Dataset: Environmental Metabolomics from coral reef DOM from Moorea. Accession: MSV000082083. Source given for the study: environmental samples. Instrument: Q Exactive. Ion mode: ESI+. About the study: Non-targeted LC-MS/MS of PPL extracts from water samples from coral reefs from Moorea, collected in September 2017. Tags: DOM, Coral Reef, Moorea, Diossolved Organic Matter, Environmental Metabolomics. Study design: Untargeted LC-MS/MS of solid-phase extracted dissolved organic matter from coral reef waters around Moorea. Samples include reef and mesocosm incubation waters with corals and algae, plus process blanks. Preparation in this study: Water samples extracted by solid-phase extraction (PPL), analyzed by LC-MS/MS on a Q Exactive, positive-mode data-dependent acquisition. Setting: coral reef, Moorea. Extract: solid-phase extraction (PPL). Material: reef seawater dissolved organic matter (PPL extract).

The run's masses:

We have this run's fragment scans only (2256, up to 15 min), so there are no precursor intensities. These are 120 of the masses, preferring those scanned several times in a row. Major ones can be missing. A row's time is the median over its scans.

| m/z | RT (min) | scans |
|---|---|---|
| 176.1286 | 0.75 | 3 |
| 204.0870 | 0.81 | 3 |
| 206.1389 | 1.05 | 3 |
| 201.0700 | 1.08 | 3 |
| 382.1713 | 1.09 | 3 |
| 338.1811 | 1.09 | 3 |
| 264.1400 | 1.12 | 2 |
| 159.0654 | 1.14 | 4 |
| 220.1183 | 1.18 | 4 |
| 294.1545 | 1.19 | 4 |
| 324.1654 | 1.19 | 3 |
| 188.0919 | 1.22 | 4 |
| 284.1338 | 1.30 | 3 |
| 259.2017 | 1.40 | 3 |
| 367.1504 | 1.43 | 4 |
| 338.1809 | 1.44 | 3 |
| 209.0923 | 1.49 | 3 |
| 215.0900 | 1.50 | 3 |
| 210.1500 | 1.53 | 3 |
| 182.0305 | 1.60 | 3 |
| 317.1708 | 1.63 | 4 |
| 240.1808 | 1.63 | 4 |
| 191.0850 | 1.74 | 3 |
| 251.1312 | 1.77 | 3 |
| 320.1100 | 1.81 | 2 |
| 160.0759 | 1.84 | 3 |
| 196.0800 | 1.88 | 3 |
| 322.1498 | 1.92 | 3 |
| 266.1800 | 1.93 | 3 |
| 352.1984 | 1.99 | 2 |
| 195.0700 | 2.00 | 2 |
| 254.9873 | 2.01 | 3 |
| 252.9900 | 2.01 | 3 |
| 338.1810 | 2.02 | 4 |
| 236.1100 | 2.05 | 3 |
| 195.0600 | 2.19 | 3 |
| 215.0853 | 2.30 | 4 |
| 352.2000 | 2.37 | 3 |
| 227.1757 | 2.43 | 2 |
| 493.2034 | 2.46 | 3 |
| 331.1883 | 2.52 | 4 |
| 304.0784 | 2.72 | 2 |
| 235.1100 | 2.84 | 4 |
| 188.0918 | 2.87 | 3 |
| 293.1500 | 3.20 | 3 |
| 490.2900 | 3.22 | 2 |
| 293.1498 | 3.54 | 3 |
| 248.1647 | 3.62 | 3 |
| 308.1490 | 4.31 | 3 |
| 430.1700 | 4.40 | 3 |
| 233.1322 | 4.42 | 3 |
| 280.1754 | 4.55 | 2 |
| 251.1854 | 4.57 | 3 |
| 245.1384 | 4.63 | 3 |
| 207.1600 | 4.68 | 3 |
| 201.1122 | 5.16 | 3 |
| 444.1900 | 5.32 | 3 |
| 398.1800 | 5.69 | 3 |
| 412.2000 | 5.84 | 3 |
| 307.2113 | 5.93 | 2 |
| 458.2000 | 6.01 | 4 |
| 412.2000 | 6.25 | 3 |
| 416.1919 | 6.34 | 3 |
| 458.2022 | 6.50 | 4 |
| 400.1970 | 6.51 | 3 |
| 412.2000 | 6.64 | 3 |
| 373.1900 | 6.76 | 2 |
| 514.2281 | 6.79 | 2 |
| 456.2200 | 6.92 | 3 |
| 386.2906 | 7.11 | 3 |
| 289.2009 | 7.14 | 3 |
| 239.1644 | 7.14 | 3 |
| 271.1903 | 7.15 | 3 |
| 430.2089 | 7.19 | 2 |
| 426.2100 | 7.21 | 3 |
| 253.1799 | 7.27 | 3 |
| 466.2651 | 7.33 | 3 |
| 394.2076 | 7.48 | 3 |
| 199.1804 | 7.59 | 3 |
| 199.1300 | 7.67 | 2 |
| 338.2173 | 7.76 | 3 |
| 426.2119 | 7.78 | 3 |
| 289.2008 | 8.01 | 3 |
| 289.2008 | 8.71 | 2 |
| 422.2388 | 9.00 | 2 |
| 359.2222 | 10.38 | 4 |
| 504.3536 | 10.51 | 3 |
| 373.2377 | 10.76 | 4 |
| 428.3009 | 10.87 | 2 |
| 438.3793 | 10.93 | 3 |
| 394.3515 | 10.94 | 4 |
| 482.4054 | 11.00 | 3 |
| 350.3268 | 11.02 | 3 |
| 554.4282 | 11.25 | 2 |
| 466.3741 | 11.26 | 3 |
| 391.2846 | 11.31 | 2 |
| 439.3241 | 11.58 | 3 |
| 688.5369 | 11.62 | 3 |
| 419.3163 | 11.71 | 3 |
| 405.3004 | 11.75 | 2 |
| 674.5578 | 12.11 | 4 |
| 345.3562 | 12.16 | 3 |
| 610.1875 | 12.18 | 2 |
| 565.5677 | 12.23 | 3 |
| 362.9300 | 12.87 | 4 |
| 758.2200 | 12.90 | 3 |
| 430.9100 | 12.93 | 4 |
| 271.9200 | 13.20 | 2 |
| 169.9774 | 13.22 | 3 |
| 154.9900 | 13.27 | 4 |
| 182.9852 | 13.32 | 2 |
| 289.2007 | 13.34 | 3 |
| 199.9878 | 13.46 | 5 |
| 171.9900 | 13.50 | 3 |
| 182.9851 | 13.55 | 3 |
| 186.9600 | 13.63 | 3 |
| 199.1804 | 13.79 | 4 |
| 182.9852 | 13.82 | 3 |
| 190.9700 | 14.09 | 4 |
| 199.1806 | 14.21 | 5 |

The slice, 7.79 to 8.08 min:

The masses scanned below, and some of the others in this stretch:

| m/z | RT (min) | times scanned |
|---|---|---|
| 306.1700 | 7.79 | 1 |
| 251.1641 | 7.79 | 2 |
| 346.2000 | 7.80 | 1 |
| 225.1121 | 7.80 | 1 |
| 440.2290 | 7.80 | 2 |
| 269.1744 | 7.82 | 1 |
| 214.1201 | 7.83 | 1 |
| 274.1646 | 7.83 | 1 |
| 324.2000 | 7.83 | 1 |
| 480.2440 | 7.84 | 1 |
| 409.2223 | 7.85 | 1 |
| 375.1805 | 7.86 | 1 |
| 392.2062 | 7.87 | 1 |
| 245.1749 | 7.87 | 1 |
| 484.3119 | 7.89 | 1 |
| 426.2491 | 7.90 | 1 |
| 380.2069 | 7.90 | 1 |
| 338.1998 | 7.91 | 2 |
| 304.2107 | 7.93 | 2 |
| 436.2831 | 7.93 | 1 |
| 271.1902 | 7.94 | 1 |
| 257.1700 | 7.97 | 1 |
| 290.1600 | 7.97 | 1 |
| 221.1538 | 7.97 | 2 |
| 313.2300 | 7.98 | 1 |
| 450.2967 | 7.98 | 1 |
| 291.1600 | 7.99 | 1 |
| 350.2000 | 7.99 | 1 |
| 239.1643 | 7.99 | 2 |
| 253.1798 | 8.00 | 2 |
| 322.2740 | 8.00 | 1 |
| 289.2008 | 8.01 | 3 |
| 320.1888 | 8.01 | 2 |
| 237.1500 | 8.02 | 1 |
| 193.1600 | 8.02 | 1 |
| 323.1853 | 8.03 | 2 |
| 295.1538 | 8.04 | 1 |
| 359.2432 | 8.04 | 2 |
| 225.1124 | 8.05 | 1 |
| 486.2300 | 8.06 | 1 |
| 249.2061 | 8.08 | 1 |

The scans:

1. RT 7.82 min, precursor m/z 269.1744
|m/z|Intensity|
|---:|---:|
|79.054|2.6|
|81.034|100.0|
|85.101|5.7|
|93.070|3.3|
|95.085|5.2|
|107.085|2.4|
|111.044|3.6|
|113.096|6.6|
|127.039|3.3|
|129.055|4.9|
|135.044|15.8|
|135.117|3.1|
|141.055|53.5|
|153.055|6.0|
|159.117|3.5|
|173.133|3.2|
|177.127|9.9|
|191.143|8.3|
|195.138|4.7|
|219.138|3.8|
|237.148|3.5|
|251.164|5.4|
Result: The ion is C15H25O4+. (p = 0.97).
Assigned peaks: m/z 81.034 C5H5O+ (loss of C10H20O3); m/z 85.101 C6H13+ (loss of C9H12O4); m/z 95.085 C7H11+ (loss of C8H14O4); m/z 113.096 C7H13O+ (loss of C8H12O3); m/z 129.055 C6H9O3+ (loss of C9H16O); m/z 135.044 C8H7O2+; m/z 141.055 C7H9O3+ (loss of C8H16O); m/z 153.055 C8H9O3+ (loss of C7H16O); m/z 177.127 C12H17O+ (loss of C3H8O3); m/z 191.143 C13H19O+ (loss of C2H6O3); m/z 195.138 C12H19O2+ (loss of C3H6O2); m/z 251.164 C15H23O3+ (loss of H2O)

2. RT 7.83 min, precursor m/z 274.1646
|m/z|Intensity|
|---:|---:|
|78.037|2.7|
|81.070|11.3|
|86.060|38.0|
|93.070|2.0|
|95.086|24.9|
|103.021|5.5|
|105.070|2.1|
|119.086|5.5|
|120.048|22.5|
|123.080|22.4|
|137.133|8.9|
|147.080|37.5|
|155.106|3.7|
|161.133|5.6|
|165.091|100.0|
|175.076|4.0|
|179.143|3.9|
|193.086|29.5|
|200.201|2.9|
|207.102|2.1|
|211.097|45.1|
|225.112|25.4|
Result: The ion is C13H24NO5+. (p = 1.00).
Assigned peaks: m/z 81.070 C6H9+ (loss of C7H15NO5); m/z 95.086 C7H11+ (loss of C6H13NO5); m/z 119.086 C9H11+; m/z 123.080 C8H11O+ (loss of C5H13NO4); m/z 137.133 C10H17+ (loss of C3H7NO5); m/z 147.080 C10H11O+; m/z 161.133 C12H17+; m/z 165.091 C10H13O2+; m/z 175.076 C11H11O2+; m/z 193.086 C11H13O3+; m/z 211.097 C11H15O4+; m/z 225.112 C12H17O4+

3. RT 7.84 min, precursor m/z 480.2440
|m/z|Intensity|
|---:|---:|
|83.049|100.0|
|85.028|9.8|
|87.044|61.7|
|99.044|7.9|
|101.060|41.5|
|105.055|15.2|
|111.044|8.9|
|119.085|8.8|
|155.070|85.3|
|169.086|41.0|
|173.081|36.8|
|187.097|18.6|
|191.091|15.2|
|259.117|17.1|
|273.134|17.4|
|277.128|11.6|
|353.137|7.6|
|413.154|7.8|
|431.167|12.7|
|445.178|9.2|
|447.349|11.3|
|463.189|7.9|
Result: C21H38NO11+; most likely C21H34O11 as [M+NH4]+. No structure assigned. (p = 0.97).
Assigned peaks: m/z 83.049 C5H7O+; m/z 85.028 C4H5O2+; m/z 87.044 C4H7O2+; m/z 99.044 C5H7O2+; m/z 101.060 C5H9O2+; m/z 105.055 C4H9O3+; m/z 111.044 C6H7O2+; m/z 119.085 C9H11+; m/z 155.070 C8H11O3+; m/z 169.086 C9H13O3+; m/z 173.081 C8H13O4+; m/z 187.097 C9H15O4+; m/z 191.091 C8H15O5+; m/z 259.117 C12H19O6+; m/z 273.134 C13H21O6+; m/z 277.128 C12H21O7+

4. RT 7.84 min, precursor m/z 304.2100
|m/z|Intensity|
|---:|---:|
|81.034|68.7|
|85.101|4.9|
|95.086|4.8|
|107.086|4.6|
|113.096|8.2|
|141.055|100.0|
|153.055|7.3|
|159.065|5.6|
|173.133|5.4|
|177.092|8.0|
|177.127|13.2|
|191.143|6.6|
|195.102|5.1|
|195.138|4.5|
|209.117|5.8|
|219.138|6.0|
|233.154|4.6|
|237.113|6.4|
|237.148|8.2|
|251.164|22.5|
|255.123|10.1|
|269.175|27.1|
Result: Fragments with one fitting formula: 173.133 C13H17+, 81.034 C5H5O+.

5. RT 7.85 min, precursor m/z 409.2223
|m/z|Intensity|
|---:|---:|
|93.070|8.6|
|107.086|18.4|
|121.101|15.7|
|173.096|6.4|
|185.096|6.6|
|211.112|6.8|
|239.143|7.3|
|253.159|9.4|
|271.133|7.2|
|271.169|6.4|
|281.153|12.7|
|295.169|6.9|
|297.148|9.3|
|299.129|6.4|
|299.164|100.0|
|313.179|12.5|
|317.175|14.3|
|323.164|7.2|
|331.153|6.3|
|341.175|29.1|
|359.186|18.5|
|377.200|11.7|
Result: C22H33O7+; most likely C22H32O7 as [M+H]+. No structure assigned. (p = 0.97).
Assigned peaks: m/z 93.070 C7H9+; m/z 107.086 C8H11+; m/z 121.101 C9H13+; m/z 173.096 C12H13O+; m/z 185.096 C13H13O+; m/z 211.112 C15H15O+; m/z 271.169 C18H23O2+ (loss of C4H10O5); m/z 281.153 C19H21O2+; m/z 295.169 C20H23O2+; m/z 297.148 C19H21O3+; m/z 299.164 C19H23O3+; m/z 313.179 C20H25O3+; m/z 317.175 C19H25O4+ (loss of C3H8O3); m/z 323.164 C21H23O3+; m/z 331.153 C19H23O5+; m/z 341.175 C21H25O4+; m/z 359.186 C21H27O5+

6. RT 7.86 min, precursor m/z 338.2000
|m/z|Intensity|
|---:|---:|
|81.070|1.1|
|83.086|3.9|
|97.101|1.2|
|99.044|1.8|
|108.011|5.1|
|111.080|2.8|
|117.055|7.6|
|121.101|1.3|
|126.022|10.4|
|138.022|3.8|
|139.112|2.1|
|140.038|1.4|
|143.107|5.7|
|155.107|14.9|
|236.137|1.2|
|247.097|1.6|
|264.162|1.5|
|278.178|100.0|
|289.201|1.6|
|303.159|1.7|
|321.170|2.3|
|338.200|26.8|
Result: C15H32NO5S+; most likely C15H31NO5S as [M+H]+. No structure assigned. (p = 0.78).
Assigned peaks: m/z 108.011 C2H6NO2S+; m/z 117.055 C5H9O3+; m/z 126.022 C2H8NO3S+; m/z 143.107 C8H15O2+ (loss of C7H17NO3S); m/z 155.107 C9H15O2+; m/z 278.178 C13H28NO3S+ (loss of C2H4O2); m/z 338.200 precursor

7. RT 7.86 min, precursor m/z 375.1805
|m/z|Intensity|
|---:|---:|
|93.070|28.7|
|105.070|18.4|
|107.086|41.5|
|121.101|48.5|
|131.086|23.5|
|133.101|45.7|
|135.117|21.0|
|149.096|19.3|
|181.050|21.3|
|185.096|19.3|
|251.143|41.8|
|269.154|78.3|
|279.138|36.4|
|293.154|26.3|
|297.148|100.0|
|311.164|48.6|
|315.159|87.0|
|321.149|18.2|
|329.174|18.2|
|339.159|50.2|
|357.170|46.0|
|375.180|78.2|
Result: The ion is C21H27O6+. (p = 1.00).
Assigned peaks: m/z 93.070 C7H9+; m/z 105.070 C8H9+; m/z 107.086 C8H11+; m/z 121.101 C9H13+; m/z 131.086 C10H11+; m/z 133.101 C10H13+; m/z 135.117 C10H15+; m/z 149.096 C10H13O+; m/z 181.050 C9H9O4+ (loss of C12H18O2); m/z 185.096 C13H13O+ (loss of C8H14O5); m/z 251.143 C18H19O+ (loss of C3H8O5); m/z 269.154 C18H21O2+ (loss of C3H6O4); m/z 279.138 C19H19O2+; m/z 293.154 C20H21O2+; m/z 297.148 C19H21O3+ (loss of C2H6O3); m/z 311.164 C20H23O3+ (loss of CH2O2 + H2O); m/z 315.159 C19H23O4+ (loss of C2H4O2); m/z 321.149 C21H21O3+ (loss of 3 H2O); m/z 329.174 C20H25O4+ (loss of CH2O2); m/z 339.159 C21H23O4+ (loss of 2 H2O); m/z 357.170 C21H25O5+ (loss of H2O); m/z 375.180 precursor

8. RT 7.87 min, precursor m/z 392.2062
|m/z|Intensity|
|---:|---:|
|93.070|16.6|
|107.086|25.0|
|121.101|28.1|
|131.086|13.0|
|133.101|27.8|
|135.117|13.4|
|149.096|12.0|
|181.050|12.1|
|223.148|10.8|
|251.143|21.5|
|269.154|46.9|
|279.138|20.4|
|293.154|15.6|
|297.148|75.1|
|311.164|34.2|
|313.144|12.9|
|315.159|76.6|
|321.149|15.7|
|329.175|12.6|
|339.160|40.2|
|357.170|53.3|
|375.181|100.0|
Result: C21H30NO6+; most likely C21H26O6 as [M+NH4]+. No structure assigned. (p = 0.99).
Assigned peaks: m/z 93.070 C7H9+; m/z 107.086 C8H11+; m/z 121.101 C9H13+; m/z 131.086 C10H11+; m/z 133.101 C10H13+; m/z 135.117 C10H15+; m/z 149.096 C10H13O+; m/z 181.050 C9H9O4+; m/z 223.148 C17H19+ (loss of C4H11NO6); m/z 251.143 C18H19O+; m/z 269.154 C18H21O2+ (loss of C3H9NO4); m/z 279.138 C19H19O2+; m/z 293.154 C20H21O2+; m/z 297.148 C19H21O3+; m/z 311.164 C20H23O3+; m/z 313.144 C19H21O4+; m/z 315.159 C19H23O4+ (loss of C2H7NO2); m/z 321.149 C21H21O3+; m/z 329.175 C20H25O4+ (loss of CH5NO2); m/z 339.160 C21H23O4+ (loss of 2 H2O + NH3); m/z 357.170 C21H25O5+ (loss of H2O + NH3); m/z 375.181 C21H27O6+ (loss of NH3)

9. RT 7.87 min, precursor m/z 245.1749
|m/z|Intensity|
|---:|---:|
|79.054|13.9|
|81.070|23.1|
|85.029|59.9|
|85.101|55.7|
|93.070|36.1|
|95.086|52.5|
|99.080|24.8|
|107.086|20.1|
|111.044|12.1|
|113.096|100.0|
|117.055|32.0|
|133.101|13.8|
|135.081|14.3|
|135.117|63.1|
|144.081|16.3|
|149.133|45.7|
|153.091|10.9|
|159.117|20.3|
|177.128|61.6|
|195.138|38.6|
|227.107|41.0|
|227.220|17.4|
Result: C13H25O4+; most likely C13H24O4 as [M+H]+. No structure assigned. (p = 0.97).
Assigned peaks: m/z 79.054 C6H7+; m/z 81.070 C6H9+ (loss of C7H16O4); m/z 85.029 C4H5O2+ (loss of C9H20O2); m/z 85.101 C6H13+ (loss of C7H12O4); m/z 93.070 C7H9+; m/z 95.086 C7H11+ (loss of C6H14O4); m/z 99.080 C6H11O+ (loss of C7H14O3); m/z 107.086 C8H11+; m/z 111.044 C6H7O2+; m/z 113.096 C7H13O+ (loss of C6H12O3); m/z 117.055 C5H9O3+ (loss of C8H16O); m/z 133.101 C10H13+; m/z 135.117 C10H15+; m/z 149.133 C11H17+; m/z 159.117 C12H15+; m/z 177.128 C12H17O+; m/z 195.138 C12H19O2+

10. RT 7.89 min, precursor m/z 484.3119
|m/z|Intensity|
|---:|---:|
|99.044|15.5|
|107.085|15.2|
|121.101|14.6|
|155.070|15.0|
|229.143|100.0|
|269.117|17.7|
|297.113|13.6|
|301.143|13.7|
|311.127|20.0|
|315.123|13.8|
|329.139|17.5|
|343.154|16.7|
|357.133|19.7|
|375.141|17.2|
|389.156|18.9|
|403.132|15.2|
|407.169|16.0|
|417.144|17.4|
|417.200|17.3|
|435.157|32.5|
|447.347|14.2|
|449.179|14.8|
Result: The ion is C22H46NO10+. A better scan would help confirm this. Much of the strong signal is not assigned to this ion.

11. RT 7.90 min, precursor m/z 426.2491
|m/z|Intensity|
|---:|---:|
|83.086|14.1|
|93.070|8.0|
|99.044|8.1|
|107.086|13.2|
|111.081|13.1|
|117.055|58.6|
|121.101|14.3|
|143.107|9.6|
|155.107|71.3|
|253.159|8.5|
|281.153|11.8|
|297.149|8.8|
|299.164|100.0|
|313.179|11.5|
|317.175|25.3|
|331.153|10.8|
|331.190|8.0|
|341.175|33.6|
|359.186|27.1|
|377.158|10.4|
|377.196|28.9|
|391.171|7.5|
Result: Appears at about the same time as scan 5, and the two masses fit one molecule, C22H32O7, as [M+H]+ there and [M+NH4]+ here. That would make the ion C22H36NO7+.
Assigned peaks: m/z 83.086 C6H11+; m/z 93.070 C7H9+; m/z 99.044 C5H7O2+; m/z 107.086 C8H11+; m/z 111.081 C7H11O+; m/z 117.055 C5H9O3+; m/z 121.101 C9H13+; m/z 143.107 C8H15O2+; m/z 155.107 C9H15O2+; m/z 281.153 C19H21O2+; m/z 297.149 C19H21O3+; m/z 299.164 C19H23O3+; m/z 313.179 C20H25O3+; m/z 317.175 C19H25O4+; m/z 331.153 C19H23O5+; m/z 331.190 C20H27O4+; m/z 341.175 C21H25O4+; m/z 359.186 C21H27O5+; m/z 377.196 C21H29O6+

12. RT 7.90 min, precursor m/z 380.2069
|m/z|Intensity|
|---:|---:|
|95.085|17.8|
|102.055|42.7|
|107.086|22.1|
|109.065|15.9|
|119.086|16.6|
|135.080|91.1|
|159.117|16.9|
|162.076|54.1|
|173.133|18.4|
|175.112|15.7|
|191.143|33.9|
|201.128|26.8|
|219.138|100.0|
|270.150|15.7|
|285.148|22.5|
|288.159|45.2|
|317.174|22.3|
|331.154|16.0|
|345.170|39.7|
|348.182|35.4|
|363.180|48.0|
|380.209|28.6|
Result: The ion is C20H30NO6+. (p = 1.00).
Assigned peaks: m/z 95.085 C7H11+; m/z 102.055 C4H8NO2+; m/z 107.086 C8H11+; m/z 109.065 C7H9O+; m/z 119.086 C9H11+; m/z 135.080 C9H11O+; m/z 159.117 C12H15+; m/z 162.076 C6H12NO4+; m/z 173.133 C13H17+; m/z 175.112 C12H15O+; m/z 191.143 C13H19O+ (loss of C7H11NO5); m/z 201.128 C14H17O+ (loss of C6H13NO5); m/z 219.138 C14H19O2+ (loss of C6H11NO4); m/z 270.150 C17H20NO2+; m/z 285.148 C18H21O3+; m/z 288.159 C17H22NO3+ (loss of C3H8O3); m/z 317.174 C19H25O4+ (loss of CH5NO2); m/z 331.154 C19H23O5+; m/z 345.170 C20H25O5+ (loss of H2O + NH3); m/z 348.182 C19H26NO5+ (loss of CH4O); m/z 363.180 C20H27O6+ (loss of NH3); m/z 380.209 precursor

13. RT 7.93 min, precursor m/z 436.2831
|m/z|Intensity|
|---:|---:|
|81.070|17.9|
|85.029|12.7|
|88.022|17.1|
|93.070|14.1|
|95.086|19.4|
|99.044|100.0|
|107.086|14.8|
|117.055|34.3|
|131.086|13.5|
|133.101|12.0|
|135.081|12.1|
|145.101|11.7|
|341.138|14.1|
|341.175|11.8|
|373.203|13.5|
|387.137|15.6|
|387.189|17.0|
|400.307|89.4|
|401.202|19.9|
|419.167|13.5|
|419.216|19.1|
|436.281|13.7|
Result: Tentative composition C26H39NNaO3+. This ion alone may not settle the call. (p = 0.87).
Assigned peaks: m/z 81.070 C6H9+; m/z 85.029 C4H5O2+; m/z 93.070 C7H9+; m/z 95.086 C7H11+; m/z 99.044 C5H7O2+; m/z 107.086 C8H11+; m/z 117.055 C5H9O3+; m/z 131.086 C10H11+; m/z 133.101 C10H13+; m/z 135.081 C9H11O+; m/z 145.101 C11H13+; m/z 436.281 precursor

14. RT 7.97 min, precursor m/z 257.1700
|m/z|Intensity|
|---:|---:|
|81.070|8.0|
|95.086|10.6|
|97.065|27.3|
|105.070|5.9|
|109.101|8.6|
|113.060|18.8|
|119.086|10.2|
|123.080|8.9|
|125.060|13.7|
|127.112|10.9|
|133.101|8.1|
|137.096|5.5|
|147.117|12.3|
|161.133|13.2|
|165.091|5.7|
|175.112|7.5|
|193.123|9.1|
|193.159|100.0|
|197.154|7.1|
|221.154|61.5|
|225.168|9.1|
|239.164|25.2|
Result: Fragments with one fitting formula: 137.096 C9H13O+, 127.112 C8H15O+, 123.080 C8H11O+, 109.101 C8H13+, 97.065 C6H9O+, 95.086 C7H11+, 81.070 C6H9+.

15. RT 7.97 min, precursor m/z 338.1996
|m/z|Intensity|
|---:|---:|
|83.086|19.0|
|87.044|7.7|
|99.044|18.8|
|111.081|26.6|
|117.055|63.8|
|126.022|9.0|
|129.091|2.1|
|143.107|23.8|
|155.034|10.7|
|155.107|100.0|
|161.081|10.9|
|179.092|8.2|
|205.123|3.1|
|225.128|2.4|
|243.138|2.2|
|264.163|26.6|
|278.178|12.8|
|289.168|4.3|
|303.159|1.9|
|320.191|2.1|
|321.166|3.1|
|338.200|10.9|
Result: C15H32NO5S+; most likely C15H31NO5S as [M+H]+. No structure assigned. A better scan would help confirm this. (p = 0.70).
Assigned peaks: m/z 83.086 C6H11+; m/z 87.044 C4H7O2+; m/z 99.044 C5H7O2+; m/z 111.081 C7H11O+; m/z 117.055 C5H9O3+; m/z 126.022 C2H8NO3S+; m/z 143.107 C8H15O2+ (loss of C7H17NO3S); m/z 155.034 C7H7O4+; m/z 155.107 C9H15O2+; m/z 161.081 C7H13O4+ (loss of C8H19NOS); m/z 179.092 C7H15O5+ (loss of C8H17NS); m/z 264.163 C12H26NO3S+ (loss of C3H6O2); m/z 278.178 C13H28NO3S+ (loss of C2H4O2); m/z 338.200 precursor

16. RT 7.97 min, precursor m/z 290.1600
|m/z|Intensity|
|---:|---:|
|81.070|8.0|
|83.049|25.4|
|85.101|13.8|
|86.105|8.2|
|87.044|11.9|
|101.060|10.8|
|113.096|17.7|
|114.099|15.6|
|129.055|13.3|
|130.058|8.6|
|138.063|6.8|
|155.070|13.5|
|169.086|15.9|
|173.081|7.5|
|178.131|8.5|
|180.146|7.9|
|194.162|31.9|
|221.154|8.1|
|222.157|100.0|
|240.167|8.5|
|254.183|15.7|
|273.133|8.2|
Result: The ion is C13H24NO6+. A better scan would help confirm this. Much of the strong signal is not assigned to this ion.

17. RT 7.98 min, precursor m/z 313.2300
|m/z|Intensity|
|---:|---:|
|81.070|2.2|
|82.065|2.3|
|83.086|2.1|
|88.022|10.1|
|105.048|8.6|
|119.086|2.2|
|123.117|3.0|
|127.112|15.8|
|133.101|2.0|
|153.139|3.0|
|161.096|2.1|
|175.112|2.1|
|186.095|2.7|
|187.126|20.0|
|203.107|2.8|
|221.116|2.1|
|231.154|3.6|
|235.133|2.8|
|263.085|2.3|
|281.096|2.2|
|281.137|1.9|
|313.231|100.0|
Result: Fragments with one fitting formula: 153.139 C9H17N2+, 127.112 C8H15O+, 123.117 C9H15+, 83.086 C6H11+, 82.065 C5H8N+, 81.070 C6H9+.

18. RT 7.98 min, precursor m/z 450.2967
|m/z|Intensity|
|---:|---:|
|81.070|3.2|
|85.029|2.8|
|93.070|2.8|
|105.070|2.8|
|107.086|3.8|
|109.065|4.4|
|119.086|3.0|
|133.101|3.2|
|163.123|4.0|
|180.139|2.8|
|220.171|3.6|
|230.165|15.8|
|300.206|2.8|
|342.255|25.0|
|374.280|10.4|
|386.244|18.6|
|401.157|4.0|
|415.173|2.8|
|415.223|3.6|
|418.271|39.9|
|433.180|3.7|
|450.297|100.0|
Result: C24H40N3O5+; most likely C24H39N3O5 as [M+H]+. No structure assigned. (p = 0.81).
Assigned peaks: m/z 81.070 C6H9+; m/z 85.029 C4H5O2+; m/z 93.070 C7H9+; m/z 105.070 C8H9+; m/z 107.086 C8H11+; m/z 109.065 C7H9O+; m/z 119.086 C9H11+; m/z 133.101 C10H13+; m/z 163.123 C10H15N2+; m/z 180.139 C11H18NO+; m/z 230.165 C14H20N3+; m/z 300.206 C18H26N3O+ (loss of C6H14O4); m/z 342.255 C21H32N3O+ (loss of C3H8O4); m/z 374.280 C22H36N3O2+ (loss of C2H4O3); m/z 386.244 C22H32N3O3+; m/z 418.271 C23H36N3O4+ (loss of CH4O); m/z 450.297 precursor

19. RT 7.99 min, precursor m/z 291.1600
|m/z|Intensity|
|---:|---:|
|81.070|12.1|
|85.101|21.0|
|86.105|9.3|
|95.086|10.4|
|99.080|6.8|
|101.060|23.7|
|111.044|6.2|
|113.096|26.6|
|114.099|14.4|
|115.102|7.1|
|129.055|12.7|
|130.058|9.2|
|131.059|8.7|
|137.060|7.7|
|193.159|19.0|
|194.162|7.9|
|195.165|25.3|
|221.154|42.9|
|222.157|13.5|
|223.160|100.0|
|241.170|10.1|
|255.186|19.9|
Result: Tentative composition C17H23O4+. A better scan would help confirm this. Much of the strong signal is not assigned to this ion.

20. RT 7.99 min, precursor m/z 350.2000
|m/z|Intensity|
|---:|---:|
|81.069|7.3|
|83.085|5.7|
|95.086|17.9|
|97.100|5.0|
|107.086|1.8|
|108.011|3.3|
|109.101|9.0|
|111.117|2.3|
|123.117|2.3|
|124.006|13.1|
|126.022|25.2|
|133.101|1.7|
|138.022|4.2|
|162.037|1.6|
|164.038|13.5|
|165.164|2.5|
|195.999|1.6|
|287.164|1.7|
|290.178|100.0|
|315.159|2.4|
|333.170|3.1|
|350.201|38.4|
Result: Tentative composition C16H32NO5S+. (p = 0.81).
Assigned peaks: m/z 81.069 C6H9+; m/z 83.085 C6H11+; m/z 95.086 C7H11+; m/z 109.101 C8H13+; m/z 124.006 C2H6NO3S+; m/z 126.022 C2H8NO3S+; m/z 138.022 C3H8NO3S+; m/z 164.038 C5H10NO3S+ (loss of C11H22O2); m/z 290.178 C14H28NO3S+ (loss of C2H4O2); m/z 350.201 precursor

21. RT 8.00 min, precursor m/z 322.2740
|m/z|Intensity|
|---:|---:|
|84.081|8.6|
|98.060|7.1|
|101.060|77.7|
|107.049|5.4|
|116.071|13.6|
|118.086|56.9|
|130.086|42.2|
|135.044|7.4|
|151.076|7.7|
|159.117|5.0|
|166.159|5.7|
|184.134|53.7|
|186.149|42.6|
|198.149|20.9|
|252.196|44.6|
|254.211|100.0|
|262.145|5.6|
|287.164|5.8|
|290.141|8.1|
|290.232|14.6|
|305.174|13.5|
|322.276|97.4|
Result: C20H36NO2+; most likely C20H35NO2 as [M+H]+. No structure assigned. (p = 0.88).
Assigned peaks: m/z 84.081 C5H10N+; m/z 98.060 C5H8NO+; m/z 101.060 C5H9O2+; m/z 107.049 C7H7O+; m/z 116.071 C5H10NO2+; m/z 118.086 C5H12NO2+; m/z 130.086 C6H12NO2+ (loss of C14H24); m/z 135.044 C8H7O2+; m/z 151.076 C9H11O2+ (loss of C11H25N); m/z 159.117 C12H15+; m/z 166.159 C11H20N+ (loss of C9H16O2); m/z 184.134 C10H18NO2+ (loss of C10H18); m/z 186.149 C10H20NO2+ (loss of C10H16); m/z 198.149 C11H20NO2+ (loss of C9H16); m/z 252.196 C15H26NO2+ (loss of C5H10); m/z 254.211 C15H28NO2+ (loss of C5H8); m/z 322.276 precursor

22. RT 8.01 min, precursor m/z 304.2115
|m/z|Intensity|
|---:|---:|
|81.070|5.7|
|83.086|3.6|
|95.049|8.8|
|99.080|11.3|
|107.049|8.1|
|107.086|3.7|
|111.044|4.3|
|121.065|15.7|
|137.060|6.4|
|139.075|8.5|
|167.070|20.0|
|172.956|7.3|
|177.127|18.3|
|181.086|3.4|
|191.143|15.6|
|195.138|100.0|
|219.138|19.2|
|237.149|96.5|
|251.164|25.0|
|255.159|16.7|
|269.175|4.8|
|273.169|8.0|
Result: C15H30NO5+; most likely C15H26O5 as [M+NH4]+. No structure assigned. (p = 0.91).
Assigned peaks: m/z 81.070 C6H9+; m/z 95.049 C6H7O+; m/z 99.080 C6H11O+; m/z 107.049 C7H7O+; m/z 111.044 C6H7O2+; m/z 121.065 C8H9O+; m/z 137.060 C8H9O2+; m/z 139.075 C8H11O2+; m/z 167.070 C9H11O3+; m/z 177.127 C12H17O+; m/z 191.143 C13H19O+; m/z 195.138 C12H19O2+; m/z 219.138 C14H19O2+; m/z 237.149 C14H21O3+; m/z 251.164 C15H23O3+ (loss of 2 H2O + NH3); m/z 255.159 C14H23O4+; m/z 269.175 C15H25O4+ (loss of H2O + NH3); m/z 273.169 C14H25O5+ (loss of CH5N)

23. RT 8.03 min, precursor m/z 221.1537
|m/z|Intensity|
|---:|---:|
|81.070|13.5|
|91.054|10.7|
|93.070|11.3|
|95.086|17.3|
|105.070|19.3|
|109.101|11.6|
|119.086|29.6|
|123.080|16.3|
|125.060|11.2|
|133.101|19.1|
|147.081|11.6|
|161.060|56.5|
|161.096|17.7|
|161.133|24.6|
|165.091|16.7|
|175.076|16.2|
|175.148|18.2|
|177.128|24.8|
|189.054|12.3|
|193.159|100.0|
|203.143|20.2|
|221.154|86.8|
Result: The ion is C14H21O2+. (p = 1.00).
Assigned peaks: m/z 81.070 C6H9+ (loss of C8H12O2); m/z 91.054 C7H7+ (loss of C7H14O2); m/z 93.070 C7H9+ (loss of C7H12O2); m/z 95.086 C7H11+ (loss of C7H10O2); m/z 105.070 C8H9+ (loss of C6H12O2); m/z 109.101 C8H13+ (loss of C6H8O2); m/z 119.086 C9H11+ (loss of C5H10O2); m/z 123.080 C8H11O+ (loss of C6H10O); m/z 125.060 C7H9O2+ (loss of C7H12); m/z 133.101 C10H13+ (loss of C4H8O2); m/z 147.081 C10H11O+ (loss of C4H10O); m/z 161.096 C11H13O+ (loss of C3H8O); m/z 161.133 C12H17+ (loss of C2H4O2); m/z 165.091 C10H13O2+ (loss of C4H8); m/z 175.148 C13H19+ (loss of CH2O2); m/z 177.128 C12H17O+ (loss of C2H4O); m/z 193.159 C13H21O+ (loss of CO); m/z 203.143 C14H19O+ (loss of H2O); m/z 221.154 precursor

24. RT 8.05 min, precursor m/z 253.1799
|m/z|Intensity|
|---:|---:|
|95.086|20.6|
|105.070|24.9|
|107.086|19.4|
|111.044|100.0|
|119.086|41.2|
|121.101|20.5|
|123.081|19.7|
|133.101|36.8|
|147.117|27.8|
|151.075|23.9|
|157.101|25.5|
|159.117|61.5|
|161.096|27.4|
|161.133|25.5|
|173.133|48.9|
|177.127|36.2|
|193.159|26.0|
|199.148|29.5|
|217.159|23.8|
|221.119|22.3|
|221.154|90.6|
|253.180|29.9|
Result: The ion is C15H25O3+. (p = 1.00).
Assigned peaks: m/z 95.086 C7H11+ (loss of C8H14O3); m/z 105.070 C8H9+ (loss of C7H16O3); m/z 107.086 C8H11+ (loss of C7H14O3); m/z 111.044 C6H7O2+ (loss of C9H18O); m/z 119.086 C9H11+ (loss of C6H14O3); m/z 121.101 C9H13+ (loss of C6H12O3); m/z 123.081 C8H11O+ (loss of C7H14O2); m/z 133.101 C10H13+ (loss of C5H12O3); m/z 147.117 C11H15+ (loss of C4H10O3); m/z 151.075 C9H11O2+ (loss of C6H14O); m/z 157.101 C12H13+; m/z 159.117 C12H15+; m/z 161.133 C12H17+ (loss of C3H8O3); m/z 173.133 C13H17+; m/z 177.127 C12H17O+ (loss of C3H8O2); m/z 193.159 C13H21O+ (loss of C2H4O2); m/z 199.148 C15H19+ (loss of 3 H2O); m/z 217.159 C15H21O+ (loss of 2 H2O); m/z 221.154 C14H21O2+ (loss of CH4O); m/z 253.180 precursor

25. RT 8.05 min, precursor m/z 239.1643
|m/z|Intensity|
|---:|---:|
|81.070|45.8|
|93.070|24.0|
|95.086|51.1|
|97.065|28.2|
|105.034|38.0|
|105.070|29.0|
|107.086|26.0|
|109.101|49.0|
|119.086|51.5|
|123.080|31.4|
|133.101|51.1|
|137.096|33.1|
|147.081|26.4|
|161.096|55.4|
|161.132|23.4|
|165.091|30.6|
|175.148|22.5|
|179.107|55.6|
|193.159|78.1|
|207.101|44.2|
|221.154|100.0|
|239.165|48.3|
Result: Level 3: related to the [M+H-H2O]+ ion of 5-hydroxyculmorin, CC1(C)C(O)CCC2(C)C3C(O)CC2(C)C(O)C31, with +O -CH2 (+1.9793 Da). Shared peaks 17, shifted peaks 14. Ion formula C14H23O3+. Treat the relationship as a lead only.
Assigned peaks: m/z 81.070 C6H9+ (loss of C8H14O3); m/z 93.070 C7H9+ (loss of C7H14O3); m/z 95.086 C7H11+ (loss of C7H12O3); m/z 97.065 C6H9O+ (loss of C8H14O2); m/z 105.070 C8H9+ (loss of C6H14O3); m/z 107.086 C8H11+ (loss of C6H12O3); m/z 109.101 C8H13+ (loss of C6H10O3); m/z 119.086 C9H11+ (loss of C5H12O3); m/z 123.080 C8H11O+ (loss of C6H12O2); m/z 133.101 C10H13+ (loss of C4H10O3); m/z 137.096 C9H13O+ (loss of C5H10O2); m/z 161.096 C11H13O+; m/z 161.132 C12H17+ (loss of C2H6O3); m/z 165.091 C10H13O2+ (loss of C4H10O); m/z 175.148 C13H19+ (loss of CH2O2 + H2O); m/z 179.107 C11H15O2+ (loss of C3H8O); m/z 193.159 C13H21O+ (loss of CH2O2); m/z 221.154 C14H21O2+ (loss of H2O); m/z 239.165 precursor

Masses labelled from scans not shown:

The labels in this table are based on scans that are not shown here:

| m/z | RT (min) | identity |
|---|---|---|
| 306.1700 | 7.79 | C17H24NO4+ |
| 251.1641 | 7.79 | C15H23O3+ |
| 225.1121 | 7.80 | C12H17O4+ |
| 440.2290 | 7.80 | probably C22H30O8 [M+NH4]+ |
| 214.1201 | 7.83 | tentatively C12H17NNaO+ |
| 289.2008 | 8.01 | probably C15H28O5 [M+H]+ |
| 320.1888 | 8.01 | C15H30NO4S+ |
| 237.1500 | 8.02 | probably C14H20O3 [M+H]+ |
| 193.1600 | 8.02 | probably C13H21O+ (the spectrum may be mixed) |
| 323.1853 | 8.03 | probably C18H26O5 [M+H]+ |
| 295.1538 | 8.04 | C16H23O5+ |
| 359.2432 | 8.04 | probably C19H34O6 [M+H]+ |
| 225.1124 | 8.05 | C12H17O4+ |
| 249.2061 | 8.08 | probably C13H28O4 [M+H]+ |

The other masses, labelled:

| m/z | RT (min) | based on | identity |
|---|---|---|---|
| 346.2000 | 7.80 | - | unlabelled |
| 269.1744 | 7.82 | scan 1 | C15H25O4+ |
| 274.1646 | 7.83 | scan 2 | C13H24NO5+ |
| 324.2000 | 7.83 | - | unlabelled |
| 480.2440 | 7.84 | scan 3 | probably C21H34O11 [M+NH4]+ |
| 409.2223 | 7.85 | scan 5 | probably C22H32O7 [M+H]+ |
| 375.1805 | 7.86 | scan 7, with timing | probably [M+H]+ of the molecule that gives 392.2062 (C21H26O6) |
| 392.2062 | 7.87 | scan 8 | probably C21H26O6 [M+NH4]+ |
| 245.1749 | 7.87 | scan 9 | probably C13H24O4 [M+H]+ |
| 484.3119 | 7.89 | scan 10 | probably C22H46NO10+ (the spectrum may be mixed) |
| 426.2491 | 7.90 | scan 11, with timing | probably [M+NH4]+ of the molecule that gives 409.2223 (C22H32O7) |
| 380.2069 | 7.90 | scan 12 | C20H30NO6+ |
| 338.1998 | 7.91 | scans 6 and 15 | probably C15H31NO5S [M+H]+ |
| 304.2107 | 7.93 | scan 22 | probably C15H26O5 [M+NH4]+ |
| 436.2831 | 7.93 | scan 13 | tentatively C26H39NNaO3+ |
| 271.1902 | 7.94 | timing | probably [M+H-H2O]+ of the molecule that gives 289.2008 (C15H28O5) |
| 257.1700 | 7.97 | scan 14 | unlabelled |
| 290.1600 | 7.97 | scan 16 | probably C13H24NO6+ (the spectrum may be mixed) |
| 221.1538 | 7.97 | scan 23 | C14H21O2+ |
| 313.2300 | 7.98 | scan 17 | unlabelled |
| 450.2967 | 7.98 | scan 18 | probably C24H39N3O5 [M+H]+ |
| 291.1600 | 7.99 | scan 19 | tentatively C17H23O4+ (the spectrum may be mixed) |
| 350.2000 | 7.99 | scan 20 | tentatively C16H32NO5S+ |
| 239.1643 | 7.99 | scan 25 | C14H23O3+ |
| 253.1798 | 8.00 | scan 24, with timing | probably [M+H-2H2O]+ of the molecule that gives 289.2008 (C15H28O5) |
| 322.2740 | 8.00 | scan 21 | probably C20H35NO2 [M+H]+ |
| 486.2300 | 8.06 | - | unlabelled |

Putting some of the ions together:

- At 7.85 min, 2 masses probably come from one molecule, C22H32O7: 409.2223 [M+H]+ and 426.2491 [M+NH4]+.
- At 7.87 min, 2 masses probably come from one molecule, C21H26O6: 392.2062 [M+NH4]+ and 375.1805 [M+H]+.
- At 8.01 min, 3 masses probably come from one molecule, C15H28O5: 289.2008 [M+H]+, 271.1902 [M+H-H2O]+ and 253.1798 [M+H-2H2O]+.